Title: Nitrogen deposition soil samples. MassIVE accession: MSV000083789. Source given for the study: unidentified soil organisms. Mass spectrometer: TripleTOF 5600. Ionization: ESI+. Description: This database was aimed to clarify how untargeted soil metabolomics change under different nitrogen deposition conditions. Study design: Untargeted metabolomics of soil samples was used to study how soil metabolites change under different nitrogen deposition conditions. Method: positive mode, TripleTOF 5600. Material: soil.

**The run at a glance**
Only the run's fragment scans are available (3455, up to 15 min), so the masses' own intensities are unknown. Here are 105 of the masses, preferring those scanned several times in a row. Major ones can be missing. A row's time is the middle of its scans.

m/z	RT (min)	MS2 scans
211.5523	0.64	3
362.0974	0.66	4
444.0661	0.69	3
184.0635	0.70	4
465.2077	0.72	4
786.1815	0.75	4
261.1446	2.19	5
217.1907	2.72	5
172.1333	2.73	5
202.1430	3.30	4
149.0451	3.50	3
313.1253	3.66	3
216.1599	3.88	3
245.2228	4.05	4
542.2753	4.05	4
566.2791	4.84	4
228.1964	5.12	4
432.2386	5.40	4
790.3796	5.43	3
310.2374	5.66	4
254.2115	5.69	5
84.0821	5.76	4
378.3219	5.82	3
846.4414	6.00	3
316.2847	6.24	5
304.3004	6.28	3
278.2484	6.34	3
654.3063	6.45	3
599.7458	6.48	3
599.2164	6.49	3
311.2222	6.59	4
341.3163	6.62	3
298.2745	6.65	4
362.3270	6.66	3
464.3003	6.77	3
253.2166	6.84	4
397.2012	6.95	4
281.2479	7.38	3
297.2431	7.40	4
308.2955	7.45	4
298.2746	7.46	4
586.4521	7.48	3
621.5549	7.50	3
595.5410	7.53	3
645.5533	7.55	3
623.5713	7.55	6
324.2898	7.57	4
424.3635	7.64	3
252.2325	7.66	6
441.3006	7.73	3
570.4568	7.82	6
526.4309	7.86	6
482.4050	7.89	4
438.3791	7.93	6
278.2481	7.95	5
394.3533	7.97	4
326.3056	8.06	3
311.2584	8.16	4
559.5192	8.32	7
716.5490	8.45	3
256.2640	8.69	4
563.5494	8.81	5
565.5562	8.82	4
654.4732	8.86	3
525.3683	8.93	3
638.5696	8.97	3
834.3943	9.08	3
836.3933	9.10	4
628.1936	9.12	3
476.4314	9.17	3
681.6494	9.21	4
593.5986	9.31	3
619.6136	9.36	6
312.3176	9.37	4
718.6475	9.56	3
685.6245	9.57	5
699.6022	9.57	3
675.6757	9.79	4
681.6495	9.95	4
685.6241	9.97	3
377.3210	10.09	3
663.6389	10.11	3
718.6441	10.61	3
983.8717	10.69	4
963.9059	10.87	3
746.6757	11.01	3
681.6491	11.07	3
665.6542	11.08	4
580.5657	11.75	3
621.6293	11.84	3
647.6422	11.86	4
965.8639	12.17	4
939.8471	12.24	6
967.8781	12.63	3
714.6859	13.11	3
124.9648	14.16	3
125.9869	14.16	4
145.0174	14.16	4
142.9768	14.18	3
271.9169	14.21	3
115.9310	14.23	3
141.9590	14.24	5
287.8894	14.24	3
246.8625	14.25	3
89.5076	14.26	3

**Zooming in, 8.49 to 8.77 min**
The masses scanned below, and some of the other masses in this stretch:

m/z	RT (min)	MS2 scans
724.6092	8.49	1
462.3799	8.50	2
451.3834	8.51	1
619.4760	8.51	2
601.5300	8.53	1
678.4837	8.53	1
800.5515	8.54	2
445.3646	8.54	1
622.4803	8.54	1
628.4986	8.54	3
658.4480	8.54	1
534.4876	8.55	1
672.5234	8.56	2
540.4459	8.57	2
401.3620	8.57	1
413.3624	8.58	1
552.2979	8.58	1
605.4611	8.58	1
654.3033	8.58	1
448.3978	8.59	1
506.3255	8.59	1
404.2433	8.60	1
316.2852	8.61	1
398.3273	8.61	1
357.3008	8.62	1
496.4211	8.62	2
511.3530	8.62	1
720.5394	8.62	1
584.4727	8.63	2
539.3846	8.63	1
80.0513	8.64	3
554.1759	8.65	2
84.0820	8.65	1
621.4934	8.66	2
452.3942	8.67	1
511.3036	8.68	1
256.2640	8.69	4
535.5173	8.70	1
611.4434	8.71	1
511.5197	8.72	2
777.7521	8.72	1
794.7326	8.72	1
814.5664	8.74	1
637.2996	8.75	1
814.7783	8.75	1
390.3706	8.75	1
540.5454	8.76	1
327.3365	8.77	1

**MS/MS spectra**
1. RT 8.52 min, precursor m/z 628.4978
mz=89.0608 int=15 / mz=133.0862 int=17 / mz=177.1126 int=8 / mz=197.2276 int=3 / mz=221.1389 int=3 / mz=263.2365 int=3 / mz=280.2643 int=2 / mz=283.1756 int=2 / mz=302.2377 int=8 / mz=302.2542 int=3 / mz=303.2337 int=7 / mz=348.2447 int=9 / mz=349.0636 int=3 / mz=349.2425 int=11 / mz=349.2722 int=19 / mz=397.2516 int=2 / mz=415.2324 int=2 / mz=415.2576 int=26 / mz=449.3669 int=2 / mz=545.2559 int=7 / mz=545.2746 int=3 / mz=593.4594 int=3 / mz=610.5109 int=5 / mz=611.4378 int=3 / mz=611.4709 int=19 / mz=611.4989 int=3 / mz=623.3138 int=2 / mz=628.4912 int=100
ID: Neutral losses: NH3 to 611.4709, H2O + NH3 to 593.4594. Fragments with one fitting formula: 89.0608 C4H9O2+. Commonly read as 89.0608 (polyethylene glycol unit), though other structures fit.

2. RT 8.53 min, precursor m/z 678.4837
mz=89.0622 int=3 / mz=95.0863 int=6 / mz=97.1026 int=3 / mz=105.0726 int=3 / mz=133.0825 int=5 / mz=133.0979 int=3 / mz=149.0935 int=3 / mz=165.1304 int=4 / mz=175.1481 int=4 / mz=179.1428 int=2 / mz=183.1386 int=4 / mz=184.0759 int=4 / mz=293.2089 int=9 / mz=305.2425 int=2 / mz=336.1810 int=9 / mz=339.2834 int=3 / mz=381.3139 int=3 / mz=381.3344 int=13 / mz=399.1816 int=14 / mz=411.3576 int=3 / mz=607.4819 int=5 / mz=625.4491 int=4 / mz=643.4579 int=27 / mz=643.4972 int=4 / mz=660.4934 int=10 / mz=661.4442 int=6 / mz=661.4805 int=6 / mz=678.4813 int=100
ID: Fragments with one fitting formula: 97.1026 C7H13+, 95.0863 C7H11+.

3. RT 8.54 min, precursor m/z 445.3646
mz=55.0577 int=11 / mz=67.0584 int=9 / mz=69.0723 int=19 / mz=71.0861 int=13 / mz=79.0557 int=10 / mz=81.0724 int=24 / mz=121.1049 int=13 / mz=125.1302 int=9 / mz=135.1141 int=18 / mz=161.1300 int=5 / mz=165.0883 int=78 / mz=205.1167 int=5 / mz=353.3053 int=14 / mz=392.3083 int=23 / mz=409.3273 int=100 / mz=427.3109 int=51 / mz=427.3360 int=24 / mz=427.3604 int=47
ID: Ion formula probably C29H49O3+. This spectrum alone may not be enough to confirm it.

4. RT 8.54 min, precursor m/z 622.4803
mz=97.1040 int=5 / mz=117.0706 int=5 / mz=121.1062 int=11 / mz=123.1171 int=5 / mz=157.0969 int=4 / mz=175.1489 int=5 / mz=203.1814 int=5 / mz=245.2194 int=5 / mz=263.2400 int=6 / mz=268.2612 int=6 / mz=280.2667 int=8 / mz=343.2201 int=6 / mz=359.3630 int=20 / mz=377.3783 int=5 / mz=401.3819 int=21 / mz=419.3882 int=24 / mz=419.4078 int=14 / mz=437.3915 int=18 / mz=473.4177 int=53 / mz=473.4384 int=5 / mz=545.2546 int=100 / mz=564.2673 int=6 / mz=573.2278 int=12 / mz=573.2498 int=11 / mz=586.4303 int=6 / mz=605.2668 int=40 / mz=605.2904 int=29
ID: Fragments with one fitting formula: 123.1171 C9H15+, 117.0706 C9H9+.

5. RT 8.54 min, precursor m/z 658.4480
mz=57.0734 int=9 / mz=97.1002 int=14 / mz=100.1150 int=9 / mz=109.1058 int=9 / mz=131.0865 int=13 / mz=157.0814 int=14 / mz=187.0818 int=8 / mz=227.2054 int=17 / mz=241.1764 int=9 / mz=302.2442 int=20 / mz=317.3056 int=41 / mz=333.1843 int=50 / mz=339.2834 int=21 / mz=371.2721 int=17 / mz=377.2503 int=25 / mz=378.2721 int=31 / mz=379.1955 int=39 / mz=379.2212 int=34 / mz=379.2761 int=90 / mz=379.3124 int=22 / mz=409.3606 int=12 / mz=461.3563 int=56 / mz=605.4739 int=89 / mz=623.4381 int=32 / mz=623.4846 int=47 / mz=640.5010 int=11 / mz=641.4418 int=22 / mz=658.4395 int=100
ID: Fragments with one fitting formula: 131.0865 C10H11+, 97.1002 C7H13+.

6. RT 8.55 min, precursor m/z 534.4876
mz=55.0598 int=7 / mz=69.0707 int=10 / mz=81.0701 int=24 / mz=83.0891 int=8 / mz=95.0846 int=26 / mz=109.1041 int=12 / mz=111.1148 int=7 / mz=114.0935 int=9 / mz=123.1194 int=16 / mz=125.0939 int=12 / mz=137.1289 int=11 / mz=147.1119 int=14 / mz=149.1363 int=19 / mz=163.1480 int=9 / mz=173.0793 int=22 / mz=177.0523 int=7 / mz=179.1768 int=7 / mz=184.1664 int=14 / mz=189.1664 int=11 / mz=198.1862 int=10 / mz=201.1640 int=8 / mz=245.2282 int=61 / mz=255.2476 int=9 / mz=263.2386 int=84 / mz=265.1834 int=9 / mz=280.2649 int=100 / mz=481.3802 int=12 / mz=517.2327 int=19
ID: Ion formula probably C34H64NO3+. (p = 0.63).
Peaks: 280.2649 = C18H34NO+; 263.2386 = C18H31O+; 245.2282 = C18H29+; 201.1640 = C15H21+; 198.1862 = C12H24NO+; 163.1480 = C12H19+; 95.0846 = C7H11+; 81.0701 = C6H9+; 69.0707 = C5H9+

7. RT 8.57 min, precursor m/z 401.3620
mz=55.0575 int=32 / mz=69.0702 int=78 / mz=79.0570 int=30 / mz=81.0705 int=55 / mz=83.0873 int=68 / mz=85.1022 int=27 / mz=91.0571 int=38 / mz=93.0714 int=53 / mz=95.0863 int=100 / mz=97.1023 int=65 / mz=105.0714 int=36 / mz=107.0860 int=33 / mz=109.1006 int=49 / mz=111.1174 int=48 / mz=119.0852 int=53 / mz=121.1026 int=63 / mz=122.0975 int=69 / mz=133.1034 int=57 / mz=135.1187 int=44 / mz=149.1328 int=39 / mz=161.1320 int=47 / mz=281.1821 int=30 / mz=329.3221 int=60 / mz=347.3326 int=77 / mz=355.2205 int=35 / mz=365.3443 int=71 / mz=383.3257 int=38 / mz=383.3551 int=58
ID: Ion formula probably C24H49O4+. (p = 0.63).
Peaks: 383.3551 = C24H47O3+; 365.3443 = C24H45O2+; 347.3326 = C24H43O+; 329.3221 = C24H41+; 161.1320 = C12H17+; 149.1328 = C11H17+; 121.1026 = C9H13+; 119.0852 = C9H11+; 111.1174 = C8H15+; 109.1006 = C8H13+; 107.0860 = C8H11+; 105.0714 = C8H9+; 97.1023 = C7H13+; 95.0863 = C7H11+; 93.0714 = C7H9+; 85.1022 = C6H13+; 81.0705 = C6H9+; 69.0702 = C5H9+

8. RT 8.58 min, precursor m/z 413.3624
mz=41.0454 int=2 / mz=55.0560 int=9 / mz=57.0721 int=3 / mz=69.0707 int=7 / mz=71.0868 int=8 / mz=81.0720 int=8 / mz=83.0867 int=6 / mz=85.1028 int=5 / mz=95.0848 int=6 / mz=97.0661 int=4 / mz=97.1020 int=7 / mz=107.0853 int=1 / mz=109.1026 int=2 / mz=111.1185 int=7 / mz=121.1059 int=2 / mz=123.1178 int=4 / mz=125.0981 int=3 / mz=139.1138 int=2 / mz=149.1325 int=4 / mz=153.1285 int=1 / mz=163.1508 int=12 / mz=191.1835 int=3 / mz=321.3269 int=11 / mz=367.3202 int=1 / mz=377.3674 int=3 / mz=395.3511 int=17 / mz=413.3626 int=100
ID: Ion formula probably C25H49O4+. (p = 0.83).
Peaks: 413.3626 = C25H49O4+ (precursor); 395.3511 = C25H47O3+; 367.3202 = C23H43O3+; 153.1285 = C10H17O+; 149.1325 = C11H17+; 123.1178 = C9H15+; 111.1185 = C8H15+; 109.1026 = C8H13+; 107.0853 = C8H11+; 97.1020 = C7H13+; 97.0661 = C6H9O+; 95.0848 = C7H11+; 85.1028 = C6H13+; 83.0867 = C6H11+; 71.0868 = C5H11+; 69.0707 = C5H9+

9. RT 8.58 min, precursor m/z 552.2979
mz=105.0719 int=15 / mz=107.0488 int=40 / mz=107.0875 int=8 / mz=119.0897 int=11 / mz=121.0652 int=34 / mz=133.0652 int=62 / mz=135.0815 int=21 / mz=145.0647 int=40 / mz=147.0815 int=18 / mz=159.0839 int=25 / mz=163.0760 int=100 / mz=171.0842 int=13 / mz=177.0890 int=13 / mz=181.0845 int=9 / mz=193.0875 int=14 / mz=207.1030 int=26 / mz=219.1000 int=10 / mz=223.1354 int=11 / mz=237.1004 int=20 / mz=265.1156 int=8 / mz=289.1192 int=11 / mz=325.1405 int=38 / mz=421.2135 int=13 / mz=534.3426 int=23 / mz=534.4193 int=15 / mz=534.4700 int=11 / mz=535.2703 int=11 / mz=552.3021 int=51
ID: Ion formula probably C32H42NO7+. (p = 0.80).
Peaks: 552.3021 = C32H42NO7+ (precursor); 535.2703 = C32H39O7+; 421.2135 = C30H29O2+; 219.1000 = C13H15O3+; 207.1030 = C12H15O3+; 193.0875 = C11H13O3+; 163.0760 = C10H11O2+; 147.0815 = C10H11O+; 145.0647 = C10H9O+; 135.0815 = C9H11O+; 133.0652 = C9H9O+; 121.0652 = C8H9O+; 107.0488 = C7H7O+

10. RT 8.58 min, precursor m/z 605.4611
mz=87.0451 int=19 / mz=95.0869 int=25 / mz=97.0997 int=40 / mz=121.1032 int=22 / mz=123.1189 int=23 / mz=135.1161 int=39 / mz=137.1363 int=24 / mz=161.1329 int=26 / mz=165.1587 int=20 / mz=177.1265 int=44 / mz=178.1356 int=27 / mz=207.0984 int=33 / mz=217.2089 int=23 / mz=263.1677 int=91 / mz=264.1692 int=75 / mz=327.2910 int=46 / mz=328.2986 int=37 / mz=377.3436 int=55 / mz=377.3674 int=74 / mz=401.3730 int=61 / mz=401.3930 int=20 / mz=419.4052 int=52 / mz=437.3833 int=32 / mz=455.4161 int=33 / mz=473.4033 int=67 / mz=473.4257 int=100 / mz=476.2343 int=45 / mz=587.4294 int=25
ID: Fragments with one fitting formula: 161.1329 C12H17+, 95.0869 C7H11+, 87.0451 C4H7O2+.

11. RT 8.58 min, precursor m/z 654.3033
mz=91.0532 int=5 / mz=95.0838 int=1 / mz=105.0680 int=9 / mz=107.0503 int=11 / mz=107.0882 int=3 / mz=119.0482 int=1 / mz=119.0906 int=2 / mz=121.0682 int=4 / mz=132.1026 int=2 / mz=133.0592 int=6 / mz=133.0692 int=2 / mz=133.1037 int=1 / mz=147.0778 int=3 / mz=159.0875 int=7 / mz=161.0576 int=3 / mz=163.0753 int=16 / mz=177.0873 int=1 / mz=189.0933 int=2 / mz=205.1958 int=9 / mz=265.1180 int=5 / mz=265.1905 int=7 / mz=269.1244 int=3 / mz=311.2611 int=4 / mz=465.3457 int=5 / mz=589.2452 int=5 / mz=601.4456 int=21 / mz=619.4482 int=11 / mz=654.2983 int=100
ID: Ion formula probably C37H41N4O7+. The selected precursor is its M+1 isotope peak. (p = 0.52)

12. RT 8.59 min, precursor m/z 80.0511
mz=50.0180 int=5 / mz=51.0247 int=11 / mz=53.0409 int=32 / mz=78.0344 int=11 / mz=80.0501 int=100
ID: Ion formula C5H6N+; adduct and structure open.

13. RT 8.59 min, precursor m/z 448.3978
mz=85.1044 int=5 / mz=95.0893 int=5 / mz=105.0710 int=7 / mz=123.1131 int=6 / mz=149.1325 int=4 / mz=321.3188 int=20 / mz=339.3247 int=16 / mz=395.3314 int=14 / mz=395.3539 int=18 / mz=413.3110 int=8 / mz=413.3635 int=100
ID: A weak lead: MG 22:0;O, C25H50O5, [M+NH4]+. (p = 0.64).
Peaks: 413.3635 = C25H49O4+; 395.3539 = C25H47O3+; 339.3247 = C22H43O2+; 321.3188 = C22H41O+; 149.1325 = C11H17+; 105.0710 = C8H9+

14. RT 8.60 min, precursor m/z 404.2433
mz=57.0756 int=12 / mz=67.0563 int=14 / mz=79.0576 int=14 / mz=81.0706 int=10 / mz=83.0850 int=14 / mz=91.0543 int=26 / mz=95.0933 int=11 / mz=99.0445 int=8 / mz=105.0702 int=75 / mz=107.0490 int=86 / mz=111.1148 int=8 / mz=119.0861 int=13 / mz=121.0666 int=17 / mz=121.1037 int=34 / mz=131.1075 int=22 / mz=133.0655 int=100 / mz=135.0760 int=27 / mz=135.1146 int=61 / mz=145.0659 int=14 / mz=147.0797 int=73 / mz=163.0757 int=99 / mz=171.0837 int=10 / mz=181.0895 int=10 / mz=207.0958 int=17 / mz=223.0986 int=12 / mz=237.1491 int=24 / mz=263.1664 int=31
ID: Likely formula C23H33NO5 ([M+H]+, ion C23H34NO5+). (p = 0.86).
Peaks: 263.1664 = C16H23O3+; 237.1491 = C14H21O3+; 223.0986 = C12H15O4+; 163.0757 = C10H11O2+; 147.0797 = C10H11O+; 145.0659 = C10H9O+; 133.0655 = C9H9O+; 131.1075 = C7H15O2+; 119.0861 = C9H11+; 107.0490 = C7H7O+; 105.0702 = C8H9+; 99.0445 = C5H7O2+; 91.0543 = C7H7+; 83.0850 = C6H11+; 81.0706 = C6H9+

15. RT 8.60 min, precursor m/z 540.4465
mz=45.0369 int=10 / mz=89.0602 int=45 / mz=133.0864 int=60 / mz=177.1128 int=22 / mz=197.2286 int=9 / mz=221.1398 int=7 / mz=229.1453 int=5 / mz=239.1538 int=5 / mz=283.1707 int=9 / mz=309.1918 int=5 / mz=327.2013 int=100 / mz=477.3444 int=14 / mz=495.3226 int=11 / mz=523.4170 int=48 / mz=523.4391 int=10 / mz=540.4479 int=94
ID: Likely formula C28H58O8 ([M+NH4]+, ion C28H62NO8+). (p = 0.85).
Chance of each structure for C28H58O8 [M+NH4]+: 0.26 CCCCCCCCCCCCCCOCCOCCOCCOCCOCCOCCOCCO; 0.06 CCCCCCCCCCCCC(C)OCCOCCOCCOCCOCCOCCOCCO (in silico); 0.68 none of these
Peaks: 540.4479 = C28H62NO8+ (precursor); 523.4170 = C28H59O8+; 327.2013 = C14H31O8+; 229.1453 = C12H21O4+; 197.2286 = C14H29+

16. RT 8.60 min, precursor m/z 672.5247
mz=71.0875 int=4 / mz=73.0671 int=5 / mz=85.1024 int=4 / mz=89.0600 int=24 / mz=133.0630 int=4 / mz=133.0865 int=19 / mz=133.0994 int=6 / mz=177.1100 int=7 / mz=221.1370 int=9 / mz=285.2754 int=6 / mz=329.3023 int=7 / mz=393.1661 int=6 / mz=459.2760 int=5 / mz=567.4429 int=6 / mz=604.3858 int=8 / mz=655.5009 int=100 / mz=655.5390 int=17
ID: Likely formula C34H70O11 ([M+NH4]+, ion C34H74NO11+). This scan alone may not settle the call. (p = 0.70).
Chance of each structure for C34H70O11 [M+NH4]+: 0.23 CCCCCCCCCCCCCCOCCOCCOCCOCCOCCOCCOCCOCCOCCOCCO; 0.77 none of these
Peaks: 655.5009 = C34H71O11+; 567.4429 = C30H63O9+; 221.1370 = C10H21O5+; 133.0865 = C6H13O3+; 89.0600 = C4H9O2+; 85.1024 = C6H13+

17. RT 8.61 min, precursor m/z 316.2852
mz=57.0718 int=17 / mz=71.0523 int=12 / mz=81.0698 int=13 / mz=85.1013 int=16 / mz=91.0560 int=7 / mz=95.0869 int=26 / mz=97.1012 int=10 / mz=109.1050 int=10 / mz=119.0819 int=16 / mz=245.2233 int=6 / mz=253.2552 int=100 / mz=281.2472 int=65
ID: Likely formula C18H34O3 ([M+NH4]+, ion C18H38NO3+). (p = 0.78).
Peaks: 281.2472 = C18H33O2+; 253.2552 = C17H33O+; 97.1012 = C7H13+; 95.0869 = C7H11+; 85.1013 = C6H13+; 81.0698 = C6H9+

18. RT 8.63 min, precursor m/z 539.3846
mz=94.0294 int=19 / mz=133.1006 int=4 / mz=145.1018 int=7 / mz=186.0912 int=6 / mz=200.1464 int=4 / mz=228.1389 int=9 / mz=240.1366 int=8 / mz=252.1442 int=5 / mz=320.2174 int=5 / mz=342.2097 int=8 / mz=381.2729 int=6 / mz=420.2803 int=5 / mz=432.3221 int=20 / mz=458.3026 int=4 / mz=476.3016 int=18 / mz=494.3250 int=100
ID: Neutral losses: C2H7N to 494.3250. Fragments with one fitting formula: 145.1018 C11H13+. Candidate ion formulas, none certain: C33H51N2O4+ 0.24.

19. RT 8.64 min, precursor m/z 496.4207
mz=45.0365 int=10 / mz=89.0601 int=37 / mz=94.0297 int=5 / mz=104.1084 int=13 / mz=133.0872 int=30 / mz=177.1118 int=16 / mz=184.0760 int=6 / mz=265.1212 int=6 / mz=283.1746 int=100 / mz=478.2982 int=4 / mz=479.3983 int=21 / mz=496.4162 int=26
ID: Likely formula C26H54O7 ([M+NH4]+, ion C26H58NO7+). (p = 0.95).
Peaks: 496.4162 = C26H58NO7+ (precursor); 479.3983 = C26H55O7+; 283.1746 = C12H27O7+

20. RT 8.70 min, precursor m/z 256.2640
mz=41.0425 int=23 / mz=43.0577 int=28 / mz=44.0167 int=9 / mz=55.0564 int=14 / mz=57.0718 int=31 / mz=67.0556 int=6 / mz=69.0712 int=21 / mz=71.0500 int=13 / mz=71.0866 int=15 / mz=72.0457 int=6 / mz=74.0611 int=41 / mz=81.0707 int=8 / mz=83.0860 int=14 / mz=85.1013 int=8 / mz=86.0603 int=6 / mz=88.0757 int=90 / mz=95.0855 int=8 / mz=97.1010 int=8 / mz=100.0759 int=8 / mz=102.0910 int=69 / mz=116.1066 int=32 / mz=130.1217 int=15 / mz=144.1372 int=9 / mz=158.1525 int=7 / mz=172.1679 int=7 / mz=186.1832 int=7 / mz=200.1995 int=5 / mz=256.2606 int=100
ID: Candidate ion formulas, none certain: C16H34NO+ 0.83. If right, neutral C16H33NO, [M+H]+. Assuming C16H34NO+: peaks explained: 200.1995 C12H26NO+, 144.1372 C8H18NO+, 130.1217 C7H16NO+, 116.1066 C6H14NO+, 102.0910 C5H12NO+, 100.0759 C5H10NO+, 97.1010 C7H13+, 95.0855 C7H11+, 88.0757 C4H10NO+, 86.0603 C4H8NO+, 85.1013 C6H13+, 83.0860 C6H11+, 81.0707 C6H9+, 74.0611 C3H8NO+, 72.0457 C3H6NO+, 71.0866 C5H11+, 71.0500 C4H7O+, 69.0712 C5H9+, 67.0556 C5H7+.

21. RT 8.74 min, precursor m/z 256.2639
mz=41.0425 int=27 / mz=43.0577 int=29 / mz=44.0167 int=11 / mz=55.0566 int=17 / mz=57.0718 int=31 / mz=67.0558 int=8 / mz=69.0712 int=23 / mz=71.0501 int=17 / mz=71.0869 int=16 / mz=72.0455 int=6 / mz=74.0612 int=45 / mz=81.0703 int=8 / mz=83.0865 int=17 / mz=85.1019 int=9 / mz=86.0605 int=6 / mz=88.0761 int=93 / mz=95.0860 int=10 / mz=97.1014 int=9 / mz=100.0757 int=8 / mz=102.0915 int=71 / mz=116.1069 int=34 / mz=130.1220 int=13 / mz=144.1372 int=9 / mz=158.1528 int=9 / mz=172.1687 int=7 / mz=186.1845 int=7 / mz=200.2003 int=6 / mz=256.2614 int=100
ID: Ion formula C16H34NO+; adduct and structure open. (p = 1.00). Likely class: Fatty Acyls. May be an in-source fragment.
Peaks: 256.2614 = C16H34NO+ (precursor); 200.2003 = C12H26NO+; 186.1845 = C11H24NO+; 172.1687 = C10H22NO+; 158.1528 = C9H20NO+; 144.1372 = C8H18NO+; 130.1220 = C7H16NO+; 116.1069 = C6H14NO+; 102.0915 = C5H12NO+; 100.0757 = C5H10NO+; 97.1014 = C7H13+; 95.0860 = C7H11+; 88.0761 = C4H10NO+; 86.0605 = C4H8NO+; 85.1019 = C6H13+; 83.0865 = C6H11+; 81.0703 = C6H9+; 74.0612 = C3H8NO+; 72.0455 = C3H6NO+; 71.0869 = C5H11+; 71.0501 = C4H7O+; 69.0712 = C5H9+; 67.0558 = C5H7+

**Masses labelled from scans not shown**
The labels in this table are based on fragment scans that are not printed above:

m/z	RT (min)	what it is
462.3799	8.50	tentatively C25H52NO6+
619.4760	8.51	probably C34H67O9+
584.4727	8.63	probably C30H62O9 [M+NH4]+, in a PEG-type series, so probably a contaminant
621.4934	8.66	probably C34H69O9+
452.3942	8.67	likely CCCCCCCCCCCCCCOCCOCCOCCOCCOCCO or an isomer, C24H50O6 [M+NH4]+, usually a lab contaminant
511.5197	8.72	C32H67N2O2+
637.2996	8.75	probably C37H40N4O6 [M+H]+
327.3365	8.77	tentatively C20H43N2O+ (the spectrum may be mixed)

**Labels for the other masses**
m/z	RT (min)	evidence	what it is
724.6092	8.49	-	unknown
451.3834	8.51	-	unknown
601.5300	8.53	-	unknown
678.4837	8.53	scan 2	unknown
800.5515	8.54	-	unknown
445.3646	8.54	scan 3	tentatively C29H49O3+
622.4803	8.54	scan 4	unknown
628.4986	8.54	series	likely a PEG-type polymer or detergent, one of a series with steps of C2H4O
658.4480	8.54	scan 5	unknown
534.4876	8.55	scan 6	tentatively C34H64NO3+
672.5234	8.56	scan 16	probably C34H70O11 [M+NH4]+, in a PEG-type series, so probably a contaminant
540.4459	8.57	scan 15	probably C28H58O8 [M+NH4]+, in a PEG-type series, so probably a contaminant
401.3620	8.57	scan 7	tentatively C24H49O4+
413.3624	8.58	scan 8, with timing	probably [M+H-H2O]+ of the molecule that gives 448.3978 (tentatively MG 22:0;O)
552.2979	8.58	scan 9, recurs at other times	tentatively C32H42NO7+ (perhaps background, or a peak's tail)
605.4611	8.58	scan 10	unknown
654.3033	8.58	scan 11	perhaps an isotope peak of C37H41N4O7+
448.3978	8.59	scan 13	tentatively MG 22:0;O, C25H50O5 [M+NH4]+
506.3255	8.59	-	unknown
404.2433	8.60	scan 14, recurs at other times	probably C23H33NO5 [M+H]+ (perhaps background, or a peak's tail)
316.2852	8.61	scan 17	probably C18H34O3 [M+NH4]+
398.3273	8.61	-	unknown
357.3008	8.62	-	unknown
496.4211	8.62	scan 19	probably C26H54O7 [M+NH4]+, in a PEG-type series, so probably a contaminant
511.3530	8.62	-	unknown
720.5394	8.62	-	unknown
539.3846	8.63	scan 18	unknown
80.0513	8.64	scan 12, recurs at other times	probably C5H6N+ (perhaps background, or a peak's tail)
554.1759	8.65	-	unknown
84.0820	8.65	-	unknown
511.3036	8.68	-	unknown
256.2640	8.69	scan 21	C16H34NO+
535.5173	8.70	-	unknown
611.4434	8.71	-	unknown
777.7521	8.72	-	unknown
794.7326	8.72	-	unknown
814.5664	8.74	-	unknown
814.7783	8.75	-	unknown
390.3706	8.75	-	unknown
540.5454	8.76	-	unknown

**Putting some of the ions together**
- At 8.59 min, 2 masses probably come from one molecule, tentatively MG 22:0;O (C25H50O5): 448.3978 [M+NH4]+ and 413.3624 [M+H-H2O]+.